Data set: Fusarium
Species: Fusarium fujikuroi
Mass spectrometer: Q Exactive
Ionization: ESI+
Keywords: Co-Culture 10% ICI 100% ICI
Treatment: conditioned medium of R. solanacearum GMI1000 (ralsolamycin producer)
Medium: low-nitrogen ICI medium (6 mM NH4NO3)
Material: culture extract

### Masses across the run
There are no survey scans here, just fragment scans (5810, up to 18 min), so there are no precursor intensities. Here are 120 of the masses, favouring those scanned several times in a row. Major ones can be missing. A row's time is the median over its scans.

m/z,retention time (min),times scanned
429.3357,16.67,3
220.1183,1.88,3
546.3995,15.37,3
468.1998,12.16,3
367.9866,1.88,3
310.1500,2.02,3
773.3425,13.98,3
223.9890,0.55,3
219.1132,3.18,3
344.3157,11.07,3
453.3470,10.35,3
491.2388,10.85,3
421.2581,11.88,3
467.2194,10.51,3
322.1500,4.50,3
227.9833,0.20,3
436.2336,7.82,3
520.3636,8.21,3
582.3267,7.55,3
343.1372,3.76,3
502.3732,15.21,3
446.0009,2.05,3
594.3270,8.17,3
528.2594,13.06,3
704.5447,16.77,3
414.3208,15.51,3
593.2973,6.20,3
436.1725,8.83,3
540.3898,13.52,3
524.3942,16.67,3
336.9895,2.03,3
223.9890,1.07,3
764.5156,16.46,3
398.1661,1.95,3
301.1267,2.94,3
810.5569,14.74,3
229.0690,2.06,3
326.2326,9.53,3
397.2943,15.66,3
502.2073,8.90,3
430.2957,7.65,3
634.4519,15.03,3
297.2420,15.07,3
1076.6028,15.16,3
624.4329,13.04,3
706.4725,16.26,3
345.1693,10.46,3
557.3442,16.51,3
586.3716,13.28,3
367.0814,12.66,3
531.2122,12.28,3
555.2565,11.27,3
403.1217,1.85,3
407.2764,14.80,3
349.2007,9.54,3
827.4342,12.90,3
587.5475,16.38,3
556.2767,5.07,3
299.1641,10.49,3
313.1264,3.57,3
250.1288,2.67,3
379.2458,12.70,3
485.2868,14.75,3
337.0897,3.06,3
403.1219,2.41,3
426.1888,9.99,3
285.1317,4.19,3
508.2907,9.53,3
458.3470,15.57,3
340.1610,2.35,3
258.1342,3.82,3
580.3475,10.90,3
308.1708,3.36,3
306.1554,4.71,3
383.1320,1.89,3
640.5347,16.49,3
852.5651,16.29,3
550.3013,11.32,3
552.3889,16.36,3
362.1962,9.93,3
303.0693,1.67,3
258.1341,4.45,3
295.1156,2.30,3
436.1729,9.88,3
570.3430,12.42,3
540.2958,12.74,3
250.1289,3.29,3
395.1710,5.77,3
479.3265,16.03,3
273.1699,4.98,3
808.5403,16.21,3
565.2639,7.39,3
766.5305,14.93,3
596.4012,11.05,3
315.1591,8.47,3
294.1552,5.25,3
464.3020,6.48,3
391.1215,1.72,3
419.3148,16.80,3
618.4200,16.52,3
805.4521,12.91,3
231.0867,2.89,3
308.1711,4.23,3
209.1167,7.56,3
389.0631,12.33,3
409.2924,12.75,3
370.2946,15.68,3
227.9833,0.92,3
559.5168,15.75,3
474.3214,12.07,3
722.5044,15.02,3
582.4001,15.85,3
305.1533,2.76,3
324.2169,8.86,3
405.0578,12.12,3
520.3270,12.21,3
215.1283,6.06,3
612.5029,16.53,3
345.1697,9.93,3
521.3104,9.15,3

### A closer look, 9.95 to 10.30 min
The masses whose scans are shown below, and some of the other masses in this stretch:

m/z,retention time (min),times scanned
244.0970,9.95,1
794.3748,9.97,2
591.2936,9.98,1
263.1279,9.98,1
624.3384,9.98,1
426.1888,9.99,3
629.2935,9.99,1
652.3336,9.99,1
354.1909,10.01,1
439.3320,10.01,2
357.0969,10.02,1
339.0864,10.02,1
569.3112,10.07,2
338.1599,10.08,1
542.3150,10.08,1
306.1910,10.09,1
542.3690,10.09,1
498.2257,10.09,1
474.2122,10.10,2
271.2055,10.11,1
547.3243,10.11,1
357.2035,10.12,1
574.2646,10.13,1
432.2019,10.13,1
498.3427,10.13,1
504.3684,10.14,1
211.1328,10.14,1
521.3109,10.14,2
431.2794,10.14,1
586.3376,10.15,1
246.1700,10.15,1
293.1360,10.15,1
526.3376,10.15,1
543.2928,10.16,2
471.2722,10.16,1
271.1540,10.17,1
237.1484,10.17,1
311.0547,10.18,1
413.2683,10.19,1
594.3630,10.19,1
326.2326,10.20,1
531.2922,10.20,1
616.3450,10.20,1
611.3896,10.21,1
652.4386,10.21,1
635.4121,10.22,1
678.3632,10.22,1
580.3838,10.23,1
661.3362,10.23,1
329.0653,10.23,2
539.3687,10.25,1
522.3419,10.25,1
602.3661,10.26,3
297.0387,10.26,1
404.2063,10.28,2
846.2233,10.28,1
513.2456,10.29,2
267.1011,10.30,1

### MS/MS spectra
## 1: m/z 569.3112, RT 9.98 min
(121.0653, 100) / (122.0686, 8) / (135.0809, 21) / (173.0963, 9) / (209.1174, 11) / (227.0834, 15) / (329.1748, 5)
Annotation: Best ion formula, uncertain: C33H45O8+.
Assigned peaks: 173.0963 = C12H13O+; 209.1174 = C12H17O3+; 329.1748 = C20H25O4+

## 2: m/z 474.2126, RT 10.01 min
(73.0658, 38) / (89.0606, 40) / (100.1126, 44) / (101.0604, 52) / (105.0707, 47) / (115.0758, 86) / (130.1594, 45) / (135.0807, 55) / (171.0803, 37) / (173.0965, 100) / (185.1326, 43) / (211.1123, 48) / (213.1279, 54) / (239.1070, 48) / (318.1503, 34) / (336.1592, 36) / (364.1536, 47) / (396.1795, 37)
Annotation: Likely formula C25H31NO8 ([M+H]+, ion C25H32NO8+).
Assigned peaks: 73.0658 = C4H9O+; 89.0606 = C4H9O2+; 100.1126 = C6H14N+; 101.0604 = C5H9O2+; 105.0707 = C8H9+; 115.0758 = C6H11O2+; 130.1594 = C8H20N+; 171.0803 = C12H11O+; 173.0965 = C12H13O+; 185.1326 = C14H17+; 211.1123 = C15H15O+; 213.1279 = C15H17O+; 239.1070 = C16H15O2+; 336.1592 = C21H22NO3+ loss of C4H10O5; 396.1795 = C20H28O8+•

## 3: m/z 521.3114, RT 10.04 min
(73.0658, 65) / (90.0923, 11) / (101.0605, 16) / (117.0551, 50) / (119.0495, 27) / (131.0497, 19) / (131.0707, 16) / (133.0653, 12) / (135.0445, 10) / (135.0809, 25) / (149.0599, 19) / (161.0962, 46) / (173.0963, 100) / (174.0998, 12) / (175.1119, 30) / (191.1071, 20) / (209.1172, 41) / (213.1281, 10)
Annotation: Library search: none. No confident formula. Small ions: 117.0551 C5H9O3+, 101.0605 C5H9O2+, 90.0923 C4H12NO+, 73.0658 C4H9O+.

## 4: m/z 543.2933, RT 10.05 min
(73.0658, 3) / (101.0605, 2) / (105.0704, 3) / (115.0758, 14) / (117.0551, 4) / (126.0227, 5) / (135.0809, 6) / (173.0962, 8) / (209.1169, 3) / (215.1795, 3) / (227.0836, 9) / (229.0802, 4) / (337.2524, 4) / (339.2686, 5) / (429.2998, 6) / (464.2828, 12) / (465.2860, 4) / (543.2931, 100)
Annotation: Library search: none. No confident formula. Small ions: 117.0551 C5H9O3+, 115.0758 C6H11O2+, 105.0704 C8H9+, 101.0605 C5H9O2+, 73.0658 C4H9O+.

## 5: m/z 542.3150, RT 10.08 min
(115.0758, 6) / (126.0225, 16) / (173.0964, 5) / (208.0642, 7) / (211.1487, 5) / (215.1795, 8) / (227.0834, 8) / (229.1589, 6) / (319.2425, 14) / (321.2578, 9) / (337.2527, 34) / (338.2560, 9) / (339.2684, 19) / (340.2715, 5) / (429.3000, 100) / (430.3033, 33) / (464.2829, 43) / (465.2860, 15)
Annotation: Likely formula C28H47NO7S ([M+H]+, ion C28H48NO7S+). Class: Steroids and steroid derivatives.
Ranked candidates for C28H47NO7S [M+H]+: CC(=O)OC1CCC2(C)C(C1)CC(O)C1C2CCC2(C)C(C(C)CCC(=O)NCCS(=O)(=O)O)CCC12: 9%; CC(=O)OC1CCC2(C)C(CCC3C2CC(O)C2(C)C(C(C)CCC(=O)NCCS(=O)(=O)O)CCC32)C1 (in silico): 3%; something else: 88%
Assigned peaks: 115.0758 = C6H11O2+; 126.0225 = C2H8NO3S+; 173.0964 = C12H13O+; 208.0642 = C7H14NO4S+; 211.1487 = C16H19+; 215.1795 = C16H23+; 229.1589 = C16H21O+; 339.2684 = C24H35O+; 429.3000 = C27H41O4+; 464.2829 = C26H42NO4S+ loss of C2H6O3

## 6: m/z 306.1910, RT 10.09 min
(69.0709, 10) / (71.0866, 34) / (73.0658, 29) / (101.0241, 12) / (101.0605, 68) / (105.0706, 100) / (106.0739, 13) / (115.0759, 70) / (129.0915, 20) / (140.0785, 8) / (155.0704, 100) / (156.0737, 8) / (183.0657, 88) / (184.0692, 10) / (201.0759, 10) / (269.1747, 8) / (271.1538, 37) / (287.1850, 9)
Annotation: Likely formula C14H24O6 ([M+NH4]+, ion C14H28NO6+).
Assigned peaks: 69.0709 = C5H9+; 71.0866 = C5H11+; 73.0658 = C4H9O+; 101.0241 = C4H5O3+; 101.0605 = C5H9O2+; 105.0706 = C8H9+; 115.0759 = C6H11O2+ loss of C8H17NO4; 129.0915 = C7H13O2+ loss of C7H15NO4; 155.0704 = C8H11O3+; 271.1538 = C14H23O5+ loss of H2O + NH3

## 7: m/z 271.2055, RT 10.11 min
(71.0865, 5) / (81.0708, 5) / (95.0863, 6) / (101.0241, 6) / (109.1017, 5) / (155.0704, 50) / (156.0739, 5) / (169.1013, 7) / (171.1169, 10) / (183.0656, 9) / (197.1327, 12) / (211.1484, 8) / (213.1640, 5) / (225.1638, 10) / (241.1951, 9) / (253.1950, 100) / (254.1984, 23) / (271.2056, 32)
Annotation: Composition C19H27O+; not identified further.
Assigned peaks: 71.0865 = C5H11+; 81.0708 = C6H9+ loss of C13H18O; 95.0863 = C7H11+ loss of C12H16O; 109.1017 = C8H13+ loss of C11H14O; 169.1013 = C13H13+ loss of C6H14O; 171.1169 = C13H15+ loss of C6H12O; 197.1327 = C15H17+ loss of C4H10O; 211.1484 = C16H19+ loss of C3H8O; 213.1640 = C16H21+ loss of C3H6O; 225.1638 = C17H21+ loss of C2H6O; 241.1951 = C18H25+ loss of CH2O; 253.1950 = C19H25+ loss of H2O; 271.2056 = precursor

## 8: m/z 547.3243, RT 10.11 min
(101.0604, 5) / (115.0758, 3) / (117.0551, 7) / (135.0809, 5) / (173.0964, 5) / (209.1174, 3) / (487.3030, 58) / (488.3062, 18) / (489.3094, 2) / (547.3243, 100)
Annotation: Likely formula C29H48O8 ([M+Na]+, ion C29H48NaO8+).
Assigned peaks: 101.0604 = C5H9O2+; 115.0758 = C6H11O2+; 117.0551 = C5H9O3+; 173.0964 = C12H13O+; 209.1174 = C12H17O3+; 487.3030 = C27H44NaO6+ loss of C2H4O2; 547.3243 = precursor

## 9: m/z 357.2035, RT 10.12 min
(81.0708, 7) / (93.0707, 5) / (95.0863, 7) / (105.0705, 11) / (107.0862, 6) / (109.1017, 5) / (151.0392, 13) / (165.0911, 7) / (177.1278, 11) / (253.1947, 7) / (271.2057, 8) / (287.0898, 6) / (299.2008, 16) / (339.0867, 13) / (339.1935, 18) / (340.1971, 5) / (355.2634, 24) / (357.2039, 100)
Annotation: Likely formula C20H30O4 ([M+Na]+, ion C20H30NaO4+).
Assigned peaks: 81.0708 = C6H9+; 93.0707 = C7H9+; 95.0863 = C7H11+; 105.0705 = C8H9+; 107.0862 = C8H11+; 109.1017 = C8H13+; 151.0392 = C8H7O3+; 165.0911 = C10H13O2+ loss of C10H17NaO2; 177.1278 = C12H17O+ loss of C8H13NaO3; 271.2057 = C19H27O+ loss of CH3NaO3; 299.2008 = C20H27O2+; 339.1935 = C20H28NaO3+ loss of H2O; 357.2039 = precursor

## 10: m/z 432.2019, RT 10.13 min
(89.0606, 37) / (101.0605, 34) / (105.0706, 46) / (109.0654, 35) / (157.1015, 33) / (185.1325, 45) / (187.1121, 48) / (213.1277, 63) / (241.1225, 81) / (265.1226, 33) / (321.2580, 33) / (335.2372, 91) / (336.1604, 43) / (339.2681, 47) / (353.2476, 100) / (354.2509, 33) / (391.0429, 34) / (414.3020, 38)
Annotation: Probably not a sample metabolite as such: calcium adduct ion, CaC18H33N4O4Na+.

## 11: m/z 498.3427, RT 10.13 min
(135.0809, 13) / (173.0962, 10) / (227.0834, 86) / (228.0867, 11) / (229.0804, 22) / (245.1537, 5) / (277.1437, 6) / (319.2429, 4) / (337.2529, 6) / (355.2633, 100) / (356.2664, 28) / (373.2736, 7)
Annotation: Best ion formula, uncertain: C27H48NO7+. The call may need more than this one scan.

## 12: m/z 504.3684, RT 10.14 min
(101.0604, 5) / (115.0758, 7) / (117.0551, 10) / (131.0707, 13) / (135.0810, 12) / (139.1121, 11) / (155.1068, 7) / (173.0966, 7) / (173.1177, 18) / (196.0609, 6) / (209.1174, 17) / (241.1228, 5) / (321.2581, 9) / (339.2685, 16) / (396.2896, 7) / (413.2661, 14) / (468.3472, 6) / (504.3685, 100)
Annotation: Best ion formula, uncertain: C30H50NO5+.
Assigned peaks: 101.0604 = C5H9O2+; 115.0758 = C6H11O2+; 117.0551 = C5H9O3+; 131.0707 = C6H11O3+; 139.1121 = C9H15O+; 155.1068 = C9H15O2+; 173.0966 = C12H13O+; 173.1177 = C9H17O3+; 196.0609 = C9H10NO4+; 209.1174 = C12H17O3+; 241.1228 = C16H17O2+; 339.2685 = C24H35O+ loss of C6H15NO4; 396.2896 = C23H40O5+•; 468.3472 = C30H46NO3+ loss of 2 H2O; 504.3685 = precursor

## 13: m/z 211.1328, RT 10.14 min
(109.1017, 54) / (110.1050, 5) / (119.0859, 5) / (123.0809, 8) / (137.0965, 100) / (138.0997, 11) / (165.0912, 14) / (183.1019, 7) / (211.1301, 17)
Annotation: Composition C12H19O3+; not identified further.
Assigned peaks: 109.1017 = C8H13+ loss of C4H6O3; 119.0859 = C9H11+ loss of C3H8O3; 123.0809 = C8H11O+ loss of C4H8O2; 137.0965 = C9H13O+ loss of C3H6O2; 165.0912 = C10H13O2+ loss of C2H6O; 183.1019 = C10H15O3+ loss of C2H4

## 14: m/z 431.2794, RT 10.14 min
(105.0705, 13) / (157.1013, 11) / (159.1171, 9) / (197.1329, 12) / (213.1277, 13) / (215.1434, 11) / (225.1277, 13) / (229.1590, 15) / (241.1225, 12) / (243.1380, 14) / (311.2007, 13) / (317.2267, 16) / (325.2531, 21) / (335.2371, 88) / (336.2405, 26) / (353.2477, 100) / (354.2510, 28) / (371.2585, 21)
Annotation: Best ion formula, uncertain: C26H39O5+.
Assigned peaks: 105.0705 = C8H9+; 157.1013 = C12H13+; 159.1171 = C12H15+; 197.1329 = C15H17+; 213.1277 = C15H17O+; 215.1434 = C15H19O+; 225.1277 = C16H17O+; 229.1590 = C16H21O+; 241.1225 = C16H17O2+ loss of C10H22O3; 243.1380 = C16H19O2+ loss of C10H20O3; 311.2007 = C21H27O2+ loss of C5H12O3; 317.2267 = C24H29+; 325.2531 = C23H33O+ loss of C3H6O4; 335.2371 = C24H31O+; 353.2477 = C24H33O2+ loss of C2H6O3; 371.2585 = C24H35O3+ loss of C2H4O2

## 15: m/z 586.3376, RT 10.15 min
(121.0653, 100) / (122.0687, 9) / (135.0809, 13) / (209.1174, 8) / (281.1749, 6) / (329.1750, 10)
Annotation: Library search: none. No confident formula.

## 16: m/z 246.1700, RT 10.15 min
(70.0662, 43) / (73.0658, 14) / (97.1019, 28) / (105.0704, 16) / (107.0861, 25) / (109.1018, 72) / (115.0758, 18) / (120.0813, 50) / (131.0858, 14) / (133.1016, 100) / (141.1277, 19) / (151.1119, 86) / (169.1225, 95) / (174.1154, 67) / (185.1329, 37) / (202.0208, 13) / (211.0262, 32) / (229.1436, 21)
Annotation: Composition C12H24NO4+; not identified further.
Assigned peaks: 73.0658 = C4H9O+ loss of C8H15NO3; 97.1019 = C7H13+ loss of C5H11NO4; 105.0704 = C8H9+; 107.0861 = C8H11+; 109.1018 = C8H13+ loss of C4H11NO4; 115.0758 = C6H11O2+ loss of C6H13NO2; 131.0858 = C10H11+; 133.1016 = C10H13+; 141.1277 = C9H17O+ loss of C3H7NO3; 151.1119 = C10H15O+; 169.1225 = C10H17O2+ loss of C2H7NO2; 229.1436 = C12H21O4+ loss of NH3

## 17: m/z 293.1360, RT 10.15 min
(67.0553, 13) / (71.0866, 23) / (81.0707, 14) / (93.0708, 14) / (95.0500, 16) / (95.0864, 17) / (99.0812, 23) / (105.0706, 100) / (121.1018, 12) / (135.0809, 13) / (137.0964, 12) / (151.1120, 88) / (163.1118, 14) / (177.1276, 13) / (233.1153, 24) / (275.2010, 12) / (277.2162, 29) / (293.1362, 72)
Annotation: Likely formula C14H22O5 ([M+Na]+, ion C14H22NaO5+).
Assigned peaks: 67.0553 = C5H7+; 71.0866 = C5H11+; 81.0707 = C6H9+; 93.0708 = C7H9+; 95.0500 = C6H7O+ loss of C8H15NaO4; 95.0864 = C7H11+ loss of C7H11NaO5; 99.0812 = C6H11O+ loss of C8H11NaO4; 105.0706 = C8H9+ loss of C6H13NaO5; 121.1018 = C9H13+ loss of C5H9NaO5; 137.0964 = C9H13O+ loss of C5H9NaO4; 151.1120 = C10H15O+ loss of C4H7NaO4; 163.1118 = C11H15O+ loss of C3H7NaO4; 177.1276 = C12H17O+ loss of C2H5NaO4; 233.1153 = C12H18NaO3+ loss of C2H4O2; 293.1362 = precursor

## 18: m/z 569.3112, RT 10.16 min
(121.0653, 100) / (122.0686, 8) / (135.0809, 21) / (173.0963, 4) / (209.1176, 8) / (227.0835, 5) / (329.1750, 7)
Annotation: Best ion formula, uncertain: C33H45O8+.
Assigned peaks: 173.0963 = C12H13O+; 209.1176 = C12H17O3+; 329.1750 = C20H25O4+

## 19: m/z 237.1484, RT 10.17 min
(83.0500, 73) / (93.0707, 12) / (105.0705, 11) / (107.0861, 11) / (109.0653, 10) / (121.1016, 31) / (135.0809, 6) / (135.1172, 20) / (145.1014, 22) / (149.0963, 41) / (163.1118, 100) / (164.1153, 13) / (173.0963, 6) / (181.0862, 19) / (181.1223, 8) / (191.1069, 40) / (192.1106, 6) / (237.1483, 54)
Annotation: Composition C14H21O3+; not identified further.
Assigned peaks: 83.0500 = C5H7O+ loss of C9H14O2; 93.0707 = C7H9+ loss of C7H12O3; 105.0705 = C8H9+ loss of C6H12O3; 107.0861 = C8H11+ loss of C6H10O3; 109.0653 = C7H9O+ loss of C7H12O2; 121.1016 = C9H13+ loss of C5H8O3; 135.1172 = C10H15+ loss of C4H6O3; 145.1014 = C11H13+ loss of C3H8O3; 149.0963 = C10H13O+ loss of C4H8O2; 163.1118 = C11H15O+ loss of C3H6O2; 173.0963 = C12H13O+; 181.0862 = C10H13O3+ loss of C4H8; 181.1223 = C11H17O2+ loss of C3H4O; 191.1069 = C12H15O2+ loss of C2H6O; 237.1483 = precursor

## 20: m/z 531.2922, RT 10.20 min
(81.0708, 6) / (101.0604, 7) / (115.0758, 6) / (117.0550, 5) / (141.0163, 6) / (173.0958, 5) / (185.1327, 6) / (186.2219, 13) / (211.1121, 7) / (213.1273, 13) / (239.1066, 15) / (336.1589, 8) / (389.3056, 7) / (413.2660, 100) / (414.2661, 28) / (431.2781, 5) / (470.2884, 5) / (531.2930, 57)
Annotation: Likely formula C28H44O8 ([M+Na]+, ion C28H44NaO8+). Class: Steroids and steroid derivatives.
Assigned peaks: 81.0708 = C6H9+; 101.0604 = C5H9O2+; 115.0758 = C6H11O2+; 117.0550 = C5H9O3+; 141.0163 = C4H6NaO4+; 173.0958 = C12H13O+; 185.1327 = C14H17+; 211.1121 = C15H15O+; 213.1273 = C15H17O+; 239.1066 = C16H15O2+; 413.2660 = C24H38NaO4+ loss of C4H6O4; 431.2781 = C24H40NaO5+ loss of C4H4O3; 531.2930 = precursor

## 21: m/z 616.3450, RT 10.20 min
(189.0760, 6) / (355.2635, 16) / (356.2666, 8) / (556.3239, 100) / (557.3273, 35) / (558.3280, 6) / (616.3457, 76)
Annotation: Best ion formula, uncertain: C32H51NNaO9+.
Assigned peaks: 189.0760 = C8H13O5+; 556.3239 = C30H47NNaO7+ loss of C2H4O2; 616.3457 = precursor

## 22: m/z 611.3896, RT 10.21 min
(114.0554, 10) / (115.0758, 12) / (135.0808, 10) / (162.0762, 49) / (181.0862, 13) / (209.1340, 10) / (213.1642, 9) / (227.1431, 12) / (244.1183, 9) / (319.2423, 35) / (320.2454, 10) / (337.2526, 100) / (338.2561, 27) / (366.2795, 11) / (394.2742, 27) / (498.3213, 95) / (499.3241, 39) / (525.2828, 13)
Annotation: Likely formula C32H51NO9 ([M+NH4]+, ion C32H55N2O9+).
Assigned peaks: 114.0554 = C5H8NO2+; 115.0758 = C6H11O2+; 162.0762 = C6H12NO4+; 181.0862 = C10H13O3+; 209.1340 = C16H17+; 213.1642 = C16H21+; 227.1431 = C16H19O+; 244.1183 = C11H18NO5+; 319.2423 = C24H31+; 366.2795 = C22H38O4+•; 394.2742 = C23H38O5+•; 498.3213 = C30H44NO5+; 525.2828 = C26H41N2O9+ loss of C6H14

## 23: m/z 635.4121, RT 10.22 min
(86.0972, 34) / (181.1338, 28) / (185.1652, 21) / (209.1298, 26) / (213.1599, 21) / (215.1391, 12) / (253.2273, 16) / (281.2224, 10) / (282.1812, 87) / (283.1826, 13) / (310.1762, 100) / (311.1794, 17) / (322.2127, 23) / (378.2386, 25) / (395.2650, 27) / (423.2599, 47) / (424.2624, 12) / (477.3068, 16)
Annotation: Likely formula C32H54N6O7 ([M+H]+, ion C32H55N6O7+).
Assigned peaks: 86.0972 = C5H12N+; 181.1338 = C10H17N2O+; 185.1652 = C10H21N2O+; 209.1298 = C11H17N2O2+; 213.1599 = C11H21N2O2+; 215.1391 = C10H19N2O3+; 253.2273 = C15H29N2O+; 281.2224 = C16H29N2O2+; 282.1812 = C14H24N3O3+; 310.1762 = C15H24N3O4+; 322.2127 = C17H28N3O3+; 395.2650 = C20H35N4O4+

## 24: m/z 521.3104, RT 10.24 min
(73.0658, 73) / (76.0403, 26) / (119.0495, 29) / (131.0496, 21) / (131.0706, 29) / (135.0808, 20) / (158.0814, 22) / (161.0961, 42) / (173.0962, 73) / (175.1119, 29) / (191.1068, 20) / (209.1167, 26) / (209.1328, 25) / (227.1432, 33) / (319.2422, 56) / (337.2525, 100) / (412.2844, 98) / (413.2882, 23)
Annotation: Best ion formula, uncertain: C29H45O8+.
Assigned peaks: 73.0658 = C4H9O+; 119.0495 = C8H7O+; 131.0496 = C9H7O+; 131.0706 = C6H11O3+; 161.0961 = C11H13O+; 173.0962 = C12H13O+; 175.1119 = C12H15O+; 191.1068 = C12H15O2+; 209.1328 = C16H17+; 227.1432 = C16H19O+; 337.2525 = C24H33O+ loss of C5H12O7; 412.2844 = C23H40O6+•

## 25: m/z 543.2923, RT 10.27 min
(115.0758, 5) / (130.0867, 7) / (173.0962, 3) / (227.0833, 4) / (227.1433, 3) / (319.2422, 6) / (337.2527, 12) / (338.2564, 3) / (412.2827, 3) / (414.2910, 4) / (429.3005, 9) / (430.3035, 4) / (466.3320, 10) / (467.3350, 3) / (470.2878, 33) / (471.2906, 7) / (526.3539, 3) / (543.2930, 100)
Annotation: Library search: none. No confident formula. Small ions: 130.0867 C6H12NO2+, 115.0758 C6H11O2+.

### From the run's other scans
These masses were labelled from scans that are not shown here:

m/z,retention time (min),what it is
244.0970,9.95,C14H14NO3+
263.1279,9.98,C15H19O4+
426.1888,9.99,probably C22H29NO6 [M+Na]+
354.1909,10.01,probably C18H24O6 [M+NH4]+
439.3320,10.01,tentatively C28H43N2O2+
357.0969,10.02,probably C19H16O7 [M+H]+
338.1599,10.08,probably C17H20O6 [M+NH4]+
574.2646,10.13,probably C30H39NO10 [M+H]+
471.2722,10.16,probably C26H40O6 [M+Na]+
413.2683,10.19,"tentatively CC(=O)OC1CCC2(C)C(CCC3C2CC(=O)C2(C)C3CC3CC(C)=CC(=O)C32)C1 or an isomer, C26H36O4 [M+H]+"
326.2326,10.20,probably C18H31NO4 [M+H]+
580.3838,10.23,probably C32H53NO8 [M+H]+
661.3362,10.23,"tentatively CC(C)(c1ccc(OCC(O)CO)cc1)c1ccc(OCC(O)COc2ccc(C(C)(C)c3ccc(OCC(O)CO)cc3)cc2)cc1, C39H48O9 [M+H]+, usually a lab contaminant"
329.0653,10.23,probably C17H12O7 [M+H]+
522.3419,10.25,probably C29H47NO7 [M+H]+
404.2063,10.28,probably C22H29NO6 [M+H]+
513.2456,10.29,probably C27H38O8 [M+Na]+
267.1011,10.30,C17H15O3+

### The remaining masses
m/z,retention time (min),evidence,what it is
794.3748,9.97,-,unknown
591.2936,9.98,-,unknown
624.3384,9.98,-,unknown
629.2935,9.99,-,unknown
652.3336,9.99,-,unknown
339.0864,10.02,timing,probably [M+H-H2O]+ of the molecule that gives 357.0969 (C19H16O7)
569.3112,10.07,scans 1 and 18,tentatively C33H45O8+
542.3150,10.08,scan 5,probably C28H47NO7S [M+H]+
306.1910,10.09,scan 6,probably C14H24O6 [M+NH4]+
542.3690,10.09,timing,probably [M+NH4]+ of the molecule that gives 547.3243 (C29H48O8)
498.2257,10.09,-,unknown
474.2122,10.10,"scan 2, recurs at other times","probably C25H31NO8 [M+H]+ (perhaps background, or a peak's tail)"
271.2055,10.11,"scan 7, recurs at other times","C19H27O+ (perhaps background, or a peak's tail)"
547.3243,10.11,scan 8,probably C29H48O8 [M+Na]+
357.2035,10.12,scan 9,probably C20H30O4 [M+Na]+
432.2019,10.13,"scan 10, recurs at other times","probably a calcium adduct ion (perhaps background, or a peak's tail)"
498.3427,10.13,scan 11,tentatively C27H48NO7+
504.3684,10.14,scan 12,tentatively C30H50NO5+
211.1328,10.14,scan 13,C12H19O3+
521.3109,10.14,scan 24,tentatively C29H45O8+
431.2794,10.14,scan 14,tentatively C26H39O5+
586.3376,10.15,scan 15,unknown
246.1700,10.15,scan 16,C12H24NO4+
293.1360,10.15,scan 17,probably C14H22O5 [M+Na]+
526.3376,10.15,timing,probably [M+NH4]+ of the molecule that gives 531.2922 (C28H44O8)
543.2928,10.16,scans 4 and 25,unknown
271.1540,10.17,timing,probably [M+H-H2O]+ of the molecule that gives 306.1910 (C14H24O6)
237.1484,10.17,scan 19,C14H21O3+
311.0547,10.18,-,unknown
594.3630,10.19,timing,probably [M+H]+ of the molecule that gives 611.3896 (C32H51NO9)
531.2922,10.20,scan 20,probably C28H44O8 [M+Na]+
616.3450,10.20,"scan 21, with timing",probably [M+Na]+ of the molecule that gives 611.3896 (C32H51NO9)
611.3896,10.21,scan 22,probably C32H51NO9 [M+NH4]+
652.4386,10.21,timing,probably [M+NH4]+ of the molecule that gives 635.4121 (C32H54N6O7)
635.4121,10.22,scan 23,probably C32H54N6O7 [M+H]+
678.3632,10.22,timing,"probably [M+NH4]+ of the molecule that gives 661.3362 (C39H48O9), usually a lab contaminant"
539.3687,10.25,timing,probably [M+NH4]+ of the molecule that gives 522.3419 (C29H47NO7)
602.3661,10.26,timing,probably [M+Na]+ of the molecule that gives 580.3838 (C32H53NO8)
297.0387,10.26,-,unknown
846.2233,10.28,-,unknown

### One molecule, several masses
- At 10.02 min, 2 masses probably come from one molecule, C19H16O7: 357.0969 [M+H]+ and 339.0864 [M+H-H2O]+.
- At 10.09 min, 2 masses probably come from one molecule, C14H24O6: 306.1910 [M+NH4]+ and 271.1540 [M+H-H2O]+.
- At 10.11 min, 2 masses probably come from one molecule, C29H48O8: 547.3243 [M+Na]+ and 542.3690 [M+NH4]+.
- At 10.20 min, 2 masses probably come from one molecule, C28H44O8: 531.2922 [M+Na]+ and 526.3376 [M+NH4]+.
- At 10.21 min, 3 masses probably come from one molecule, C32H51NO9: 611.3896 [M+NH4]+, 594.3630 [M+H]+ and 616.3450 [M+Na]+.
- At 10.22 min, 2 masses probably come from one molecule, C32H54N6O7: 635.4121 [M+H]+ and 652.4386 [M+NH4]+.
- At 10.23 min, 2 masses probably come from one molecule, C32H53NO8: 580.3838 [M+H]+ and 602.3661 [M+Na]+.
- At 10.23 min, 2 masses probably come from one molecule, tentatively CC(C)(c1ccc(OCC(O)CO)cc1)c1ccc(OCC(O)COc2ccc(C(C)(C)c3ccc(OCC(O)CO)cc3)cc2)cc1 (C39H48O9), usually a lab contaminant: 661.3362 [M+H]+ and 678.3632 [M+NH4]+.
- At 10.25 min, 2 masses probably come from one molecule, C29H47NO7: 522.3419 [M+H]+ and 539.3687 [M+NH4]+.